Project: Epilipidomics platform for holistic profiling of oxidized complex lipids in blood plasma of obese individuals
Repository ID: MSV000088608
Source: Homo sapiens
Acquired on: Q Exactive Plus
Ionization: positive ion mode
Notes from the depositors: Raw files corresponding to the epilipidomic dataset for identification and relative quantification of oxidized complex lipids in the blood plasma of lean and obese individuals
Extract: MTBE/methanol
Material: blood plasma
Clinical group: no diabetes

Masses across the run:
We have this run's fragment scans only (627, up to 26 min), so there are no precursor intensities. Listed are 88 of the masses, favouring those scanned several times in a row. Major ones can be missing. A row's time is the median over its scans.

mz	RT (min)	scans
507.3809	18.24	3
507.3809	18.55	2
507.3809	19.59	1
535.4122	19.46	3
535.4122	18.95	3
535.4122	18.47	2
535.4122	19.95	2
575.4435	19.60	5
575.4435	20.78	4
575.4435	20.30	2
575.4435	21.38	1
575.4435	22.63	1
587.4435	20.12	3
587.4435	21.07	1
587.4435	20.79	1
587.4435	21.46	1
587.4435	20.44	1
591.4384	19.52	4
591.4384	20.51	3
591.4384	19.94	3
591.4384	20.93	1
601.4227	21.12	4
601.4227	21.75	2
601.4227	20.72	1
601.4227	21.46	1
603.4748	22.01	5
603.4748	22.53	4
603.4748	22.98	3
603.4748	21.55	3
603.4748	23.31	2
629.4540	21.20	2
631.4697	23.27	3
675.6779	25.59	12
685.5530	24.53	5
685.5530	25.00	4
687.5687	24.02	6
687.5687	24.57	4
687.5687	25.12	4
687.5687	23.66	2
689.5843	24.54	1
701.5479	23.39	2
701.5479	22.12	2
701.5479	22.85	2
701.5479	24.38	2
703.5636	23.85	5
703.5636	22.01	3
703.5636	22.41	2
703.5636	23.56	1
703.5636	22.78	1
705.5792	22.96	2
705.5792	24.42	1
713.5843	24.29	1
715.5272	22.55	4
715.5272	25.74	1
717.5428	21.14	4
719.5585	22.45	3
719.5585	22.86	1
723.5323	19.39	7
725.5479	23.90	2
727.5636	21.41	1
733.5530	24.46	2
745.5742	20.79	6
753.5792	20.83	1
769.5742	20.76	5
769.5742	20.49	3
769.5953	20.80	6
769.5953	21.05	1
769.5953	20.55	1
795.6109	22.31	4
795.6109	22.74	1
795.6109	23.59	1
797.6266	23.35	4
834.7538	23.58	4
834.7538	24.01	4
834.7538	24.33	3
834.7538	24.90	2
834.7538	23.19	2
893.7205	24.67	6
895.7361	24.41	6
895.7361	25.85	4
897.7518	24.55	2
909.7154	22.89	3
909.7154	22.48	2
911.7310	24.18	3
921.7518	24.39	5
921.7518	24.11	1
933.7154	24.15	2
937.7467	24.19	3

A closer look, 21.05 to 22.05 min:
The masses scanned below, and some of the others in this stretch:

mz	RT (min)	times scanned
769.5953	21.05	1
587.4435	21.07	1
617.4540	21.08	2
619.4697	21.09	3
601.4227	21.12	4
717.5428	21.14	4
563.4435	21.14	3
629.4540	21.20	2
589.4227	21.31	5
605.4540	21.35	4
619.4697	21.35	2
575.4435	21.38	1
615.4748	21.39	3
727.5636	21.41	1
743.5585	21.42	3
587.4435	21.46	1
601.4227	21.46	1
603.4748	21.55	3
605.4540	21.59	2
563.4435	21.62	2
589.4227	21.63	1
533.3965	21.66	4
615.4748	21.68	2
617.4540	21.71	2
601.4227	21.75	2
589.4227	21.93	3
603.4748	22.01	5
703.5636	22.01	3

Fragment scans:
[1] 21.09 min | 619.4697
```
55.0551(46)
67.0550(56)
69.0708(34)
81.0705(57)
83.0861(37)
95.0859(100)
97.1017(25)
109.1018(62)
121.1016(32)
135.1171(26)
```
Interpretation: A weak lead: PA O-31:1, C34H67O7P, [M+H]+. This scan alone may not settle the call. Estimated probability 0.69.
Fragment ions:
  135.1171: C10H15+
  121.1016: C9H13+
  109.1018: C8H13+
  97.1017: C7H13+
  95.0859: C7H11+
  83.0861: C6H11+
  81.0705: C6H9+
  69.0708: C5H9+
  67.0550: C5H7+
  55.0551: C4H7+

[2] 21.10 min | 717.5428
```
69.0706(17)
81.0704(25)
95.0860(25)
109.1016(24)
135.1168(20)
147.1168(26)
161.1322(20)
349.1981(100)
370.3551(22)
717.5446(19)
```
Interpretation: Low-mass fragments fit 109.1016 C8H13+, 95.0860 C7H11+, 81.0704 C6H9+.

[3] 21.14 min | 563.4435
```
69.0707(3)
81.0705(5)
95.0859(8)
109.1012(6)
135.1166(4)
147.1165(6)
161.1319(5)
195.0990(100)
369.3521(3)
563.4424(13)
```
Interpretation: Best ion formula, uncertain: C36H60NaO3+. Estimated probability 0.61. Likely class: Steroids and steroid derivatives.
Candidates for C36H60O3 [M+Na]+, with the chance of each:
  CC(C)CCCC(C)C1CCC2C3CC=C4CC(OC(=O)CCCCCCCC=O)CCC4(C)C3CCC12C (34%)
  CC(=O)CCCCCCC(=O)OC1CCC2(C)C(=CCC3C2CCC2(C)C(C(C)CCCC(C)C)CCC32)C1 (7%)
  other (59%)
Fragment ions:
  563.4424: C36H60NaO3+ precursor
  195.0990: C9H16NaO3+
  147.1165: C11H15+
  109.1012: C8H13+
  95.0859: C7H11+
  81.0705: C6H9+

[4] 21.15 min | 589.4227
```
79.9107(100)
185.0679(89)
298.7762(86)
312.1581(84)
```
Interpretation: Best ion formula, uncertain: C32H62O7P+. This scan alone may not settle the call.

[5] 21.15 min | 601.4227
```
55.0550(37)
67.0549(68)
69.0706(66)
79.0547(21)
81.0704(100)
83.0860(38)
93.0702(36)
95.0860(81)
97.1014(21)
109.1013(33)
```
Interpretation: Low-mass fragments fit 109.1013 C8H13+, 97.1014 C7H13+, 95.0860 C7H11+, 93.0702 C7H9+, 83.0860 C6H11+, 81.0704 C6H9+, 79.0547 C6H7+, 69.0706 C5H9+, 67.0549 C5H7+. Tentative formulas, best first: C33H62O7P+, score 0.49.

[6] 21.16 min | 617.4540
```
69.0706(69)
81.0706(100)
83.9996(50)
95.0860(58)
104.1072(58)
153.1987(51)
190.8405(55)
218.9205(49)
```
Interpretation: Best ion formula, uncertain: C34H66O7P+. This scan alone may not settle the call. Some main peaks are unassigned, so the spectrum may be mixed.

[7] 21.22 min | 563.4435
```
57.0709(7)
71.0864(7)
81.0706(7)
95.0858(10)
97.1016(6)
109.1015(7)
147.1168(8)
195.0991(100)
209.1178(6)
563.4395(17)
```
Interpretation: Best ion formula, uncertain: C36H60NaO3+. Estimated probability 0.61.
Candidates for C36H60O3 [M+Na]+, with the chance of each:
  CC(C)CCCC(C)C1CCC2C3CC=C4CC(OC(=O)CCCCCCCC=O)CCC4(C)C3CCC12C (34%)
  CC(=O)CCCCCCC(=O)OC1CCC2(C)C(=CCC3C2CCC2(C)C(C(C)CCCC(C)C)CCC32)C1 (7%)
  other (59%)
Fragment ions:
  563.4395: C36H60NaO3+ precursor
  209.1178: C12H17O3+
  195.0991: C9H16NaO3+
  147.1168: C11H15+
  109.1015: C8H13+
  97.1016: C7H13+
  95.0858: C7H11+
  81.0706: C6H9+
  71.0864: C5H11+
  57.0709: C4H9+

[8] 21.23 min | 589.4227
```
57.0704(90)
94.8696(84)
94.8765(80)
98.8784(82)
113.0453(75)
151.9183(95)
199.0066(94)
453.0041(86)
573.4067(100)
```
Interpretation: Best ion formula, uncertain: C32H62O7P+. This scan alone may not settle the call.

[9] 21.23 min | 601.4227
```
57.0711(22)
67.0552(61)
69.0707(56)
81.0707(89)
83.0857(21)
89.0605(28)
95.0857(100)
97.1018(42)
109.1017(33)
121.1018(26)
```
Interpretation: Low-mass fragments fit 121.1018 C9H13+, 109.1017 C8H13+, 97.1018 C7H13+, 95.0857 C7H11+, 89.0605 C4H9O2+, 83.0857 C6H11+. Possible markers: 89.0605 (polyethylene glycol unit).

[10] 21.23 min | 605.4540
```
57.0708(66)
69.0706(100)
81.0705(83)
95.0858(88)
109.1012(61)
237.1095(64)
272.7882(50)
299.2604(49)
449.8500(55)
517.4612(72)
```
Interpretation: A weak lead: PA O-30:1, C33H65O7P, [M+H]+.

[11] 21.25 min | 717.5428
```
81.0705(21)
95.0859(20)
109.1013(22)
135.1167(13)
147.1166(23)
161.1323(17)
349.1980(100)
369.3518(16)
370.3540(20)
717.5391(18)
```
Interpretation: Low-mass fragments fit 109.1013 C8H13+, 95.0859 C7H11+, 81.0705 C6H9+.

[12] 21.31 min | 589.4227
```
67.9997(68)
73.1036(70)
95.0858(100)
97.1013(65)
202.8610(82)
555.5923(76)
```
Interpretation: Best ion formula, uncertain: C32H62O7P+. This scan alone may not settle the call.

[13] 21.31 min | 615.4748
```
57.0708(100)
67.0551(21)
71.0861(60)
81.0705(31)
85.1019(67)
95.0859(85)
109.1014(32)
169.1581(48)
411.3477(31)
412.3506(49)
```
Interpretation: Low-mass fragments fit 109.1014 C8H13+, 95.0859 C7H11+, 85.1019 C6H13+, 81.0705 C6H9+, 71.0861 C5H11+.

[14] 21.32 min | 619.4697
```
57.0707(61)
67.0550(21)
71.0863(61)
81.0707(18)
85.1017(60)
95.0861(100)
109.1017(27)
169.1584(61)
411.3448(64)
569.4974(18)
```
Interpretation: Low-mass fragments fit 109.1017 C8H13+, 95.0861 C7H11+, 85.1017 C6H13+.

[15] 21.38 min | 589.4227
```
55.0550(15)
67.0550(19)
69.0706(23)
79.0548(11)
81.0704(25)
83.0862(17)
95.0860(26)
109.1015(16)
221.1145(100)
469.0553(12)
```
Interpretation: Best ion formula, uncertain: C32H62O7P+. This scan alone may not settle the call. Estimated probability 0.69.
Fragment ions:
  109.1015: C8H13+
  95.0860: C7H11+
  83.0862: C6H11+
  81.0704: C6H9+
  79.0548: C6H7+
  69.0706: C5H9+
  67.0550: C5H7+
  55.0550: C4H7+

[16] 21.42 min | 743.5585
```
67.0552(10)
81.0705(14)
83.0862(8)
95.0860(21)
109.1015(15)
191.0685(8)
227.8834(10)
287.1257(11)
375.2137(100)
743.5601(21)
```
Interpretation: Low-mass fragments fit 109.1015 C8H13+, 95.0860 C7H11+, 83.0862 C6H11+, 81.0705 C6H9+.

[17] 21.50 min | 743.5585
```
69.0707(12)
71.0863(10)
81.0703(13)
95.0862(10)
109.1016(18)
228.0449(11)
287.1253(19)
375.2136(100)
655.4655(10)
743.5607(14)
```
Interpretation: Low-mass fragments fit 109.1016 C8H13+, 95.0862 C7H11+, 81.0703 C6H9+, 71.0863 C5H11+.

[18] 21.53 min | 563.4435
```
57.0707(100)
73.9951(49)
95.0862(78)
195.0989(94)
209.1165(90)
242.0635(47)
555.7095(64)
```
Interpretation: Ion C36H60NaO3+, likely [M+Na]+ of C36H60O3; structure open. Estimated probability 0.74. Likely class: Steroids and steroid derivatives. This scan alone may not settle the call.
Candidates for C36H60O3 [M+Na]+, with the chance of each:
  CC(=O)CCCCCCC(=O)OC1CCC2(C)C(=CCC3C2CCC2(C)C(C(C)CCCC(C)C)CCC32)C1 (12%)
  CC(C)CCCC(C)C1CCC2C3CC=C4CC(OC(=O)CCCCCCCC=O)CCC4(C)C3CCC12C (11%)
  other (77%)
Fragment ions:
  209.1165: C10H18NaO3+
  95.0862: C7H11+
  57.0707: C4H9+

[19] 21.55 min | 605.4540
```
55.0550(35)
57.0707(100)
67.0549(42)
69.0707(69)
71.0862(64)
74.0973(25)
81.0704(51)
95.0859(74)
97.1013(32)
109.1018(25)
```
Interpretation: Low-mass fragments fit 109.1018 C8H13+, 97.1013 C7H13+, 95.0859 C7H11+, 81.0704 C6H9+, 71.0862 C5H11+, 67.0549 C5H7+.

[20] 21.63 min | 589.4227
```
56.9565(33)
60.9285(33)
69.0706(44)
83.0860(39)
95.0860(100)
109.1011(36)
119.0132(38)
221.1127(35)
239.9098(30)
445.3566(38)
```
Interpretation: Best ion formula, uncertain: C32H62O7P+. Estimated probability 0.63.
Fragment ions:
  109.1011: C8H13+
  95.0860: C7H11+
  83.0860: C6H11+
  69.0706: C5H9+

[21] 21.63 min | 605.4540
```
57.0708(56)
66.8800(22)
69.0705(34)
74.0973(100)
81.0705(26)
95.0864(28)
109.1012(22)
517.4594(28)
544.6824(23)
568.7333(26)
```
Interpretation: Low-mass fragments fit 109.1012 C8H13+, 95.0864 C7H11+, 81.0705 C6H9+, 69.0705 C5H9+.

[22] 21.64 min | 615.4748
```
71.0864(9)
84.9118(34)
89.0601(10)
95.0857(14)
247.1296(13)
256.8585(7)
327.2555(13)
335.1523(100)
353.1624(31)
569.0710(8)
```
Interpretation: Low-mass fragments fit 95.0857 C7H11+, 89.0601 C4H9O2+.

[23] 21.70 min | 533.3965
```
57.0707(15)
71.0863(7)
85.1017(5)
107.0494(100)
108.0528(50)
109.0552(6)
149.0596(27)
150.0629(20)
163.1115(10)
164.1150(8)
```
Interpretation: Low-mass fragments fit 107.0494 C7H7O+, 85.1017 C6H13+, 71.0863 C5H11+.

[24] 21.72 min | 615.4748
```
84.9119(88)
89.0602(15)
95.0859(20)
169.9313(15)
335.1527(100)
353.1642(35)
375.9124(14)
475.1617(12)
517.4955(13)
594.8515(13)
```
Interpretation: Low-mass fragments fit 95.0859 C7H11+, 89.0602 C4H9O2+.

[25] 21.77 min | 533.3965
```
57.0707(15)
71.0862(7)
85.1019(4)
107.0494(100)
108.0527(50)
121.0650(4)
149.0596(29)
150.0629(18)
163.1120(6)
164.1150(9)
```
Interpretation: Low-mass fragments fit 163.1120 C11H15O+, 107.0494 C7H7O+, 71.0862 C5H11+.

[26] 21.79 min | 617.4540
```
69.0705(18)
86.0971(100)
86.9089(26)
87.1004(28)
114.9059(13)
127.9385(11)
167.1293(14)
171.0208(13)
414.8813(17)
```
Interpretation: Low-mass fragments fit 167.1293 C8H15N4+, 86.0971 C5H12N+, 69.0705 C5H9+. Possible markers: 86.0971 (leucine or isoleucine immonium).

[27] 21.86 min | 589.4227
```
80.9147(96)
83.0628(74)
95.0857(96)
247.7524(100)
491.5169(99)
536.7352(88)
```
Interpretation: Best ion formula, uncertain: C32H62O7P+. This scan alone may not settle the call.

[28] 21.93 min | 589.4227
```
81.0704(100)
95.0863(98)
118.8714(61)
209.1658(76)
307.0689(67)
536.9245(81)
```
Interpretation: Best ion formula, uncertain: C32H62O7P+. This scan alone may not settle the call.

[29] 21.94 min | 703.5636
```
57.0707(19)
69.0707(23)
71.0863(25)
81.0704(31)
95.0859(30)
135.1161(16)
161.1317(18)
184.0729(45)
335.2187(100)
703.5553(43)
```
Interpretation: Low-mass fragments fit 95.0859 C7H11+, 81.0704 C6H9+, 71.0863 C5H11+.

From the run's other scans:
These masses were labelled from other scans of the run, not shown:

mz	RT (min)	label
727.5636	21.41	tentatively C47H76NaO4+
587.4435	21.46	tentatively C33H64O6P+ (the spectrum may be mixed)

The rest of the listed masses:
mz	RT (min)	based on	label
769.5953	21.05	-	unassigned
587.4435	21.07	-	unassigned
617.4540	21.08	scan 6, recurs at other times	tentatively C34H66O7P+ (the spectrum may be mixed) (perhaps background, or a peak's tail)
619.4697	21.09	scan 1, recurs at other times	tentatively PA O-31:1, C34H67O7P [M+H]+ (perhaps background, or a peak's tail)
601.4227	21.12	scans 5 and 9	unassigned
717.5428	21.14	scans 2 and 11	unassigned
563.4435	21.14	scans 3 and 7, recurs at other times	tentatively C36H60NaO3+ (perhaps background, or a peak's tail)
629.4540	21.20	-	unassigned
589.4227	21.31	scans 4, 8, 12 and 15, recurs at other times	tentatively C32H62O7P+ (perhaps background, or a peak's tail)
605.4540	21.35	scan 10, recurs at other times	tentatively PA O-30:1, C33H65O7P [M+H]+ (perhaps background, or a peak's tail)
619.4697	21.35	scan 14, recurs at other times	unassigned (perhaps background, or a peak's tail)
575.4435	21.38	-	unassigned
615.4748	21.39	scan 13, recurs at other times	unassigned (perhaps background, or a peak's tail)
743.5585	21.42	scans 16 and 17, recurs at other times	unassigned (perhaps background, or a peak's tail)
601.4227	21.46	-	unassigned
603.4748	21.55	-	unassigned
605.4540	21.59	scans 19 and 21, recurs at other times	unassigned (perhaps background, or a peak's tail)
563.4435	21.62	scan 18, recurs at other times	probably C36H60O3 [M+Na]+ (perhaps background, or a peak's tail)
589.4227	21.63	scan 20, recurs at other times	tentatively C32H62O7P+ (perhaps background, or a peak's tail)
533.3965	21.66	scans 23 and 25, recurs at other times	unassigned (perhaps background, or a peak's tail)
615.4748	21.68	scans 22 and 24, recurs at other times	unassigned (perhaps background, or a peak's tail)
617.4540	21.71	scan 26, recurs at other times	unassigned (perhaps background, or a peak's tail)
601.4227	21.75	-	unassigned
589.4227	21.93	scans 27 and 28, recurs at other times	tentatively C32H62O7P+ (perhaps background, or a peak's tail)
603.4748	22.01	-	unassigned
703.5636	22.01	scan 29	unassigned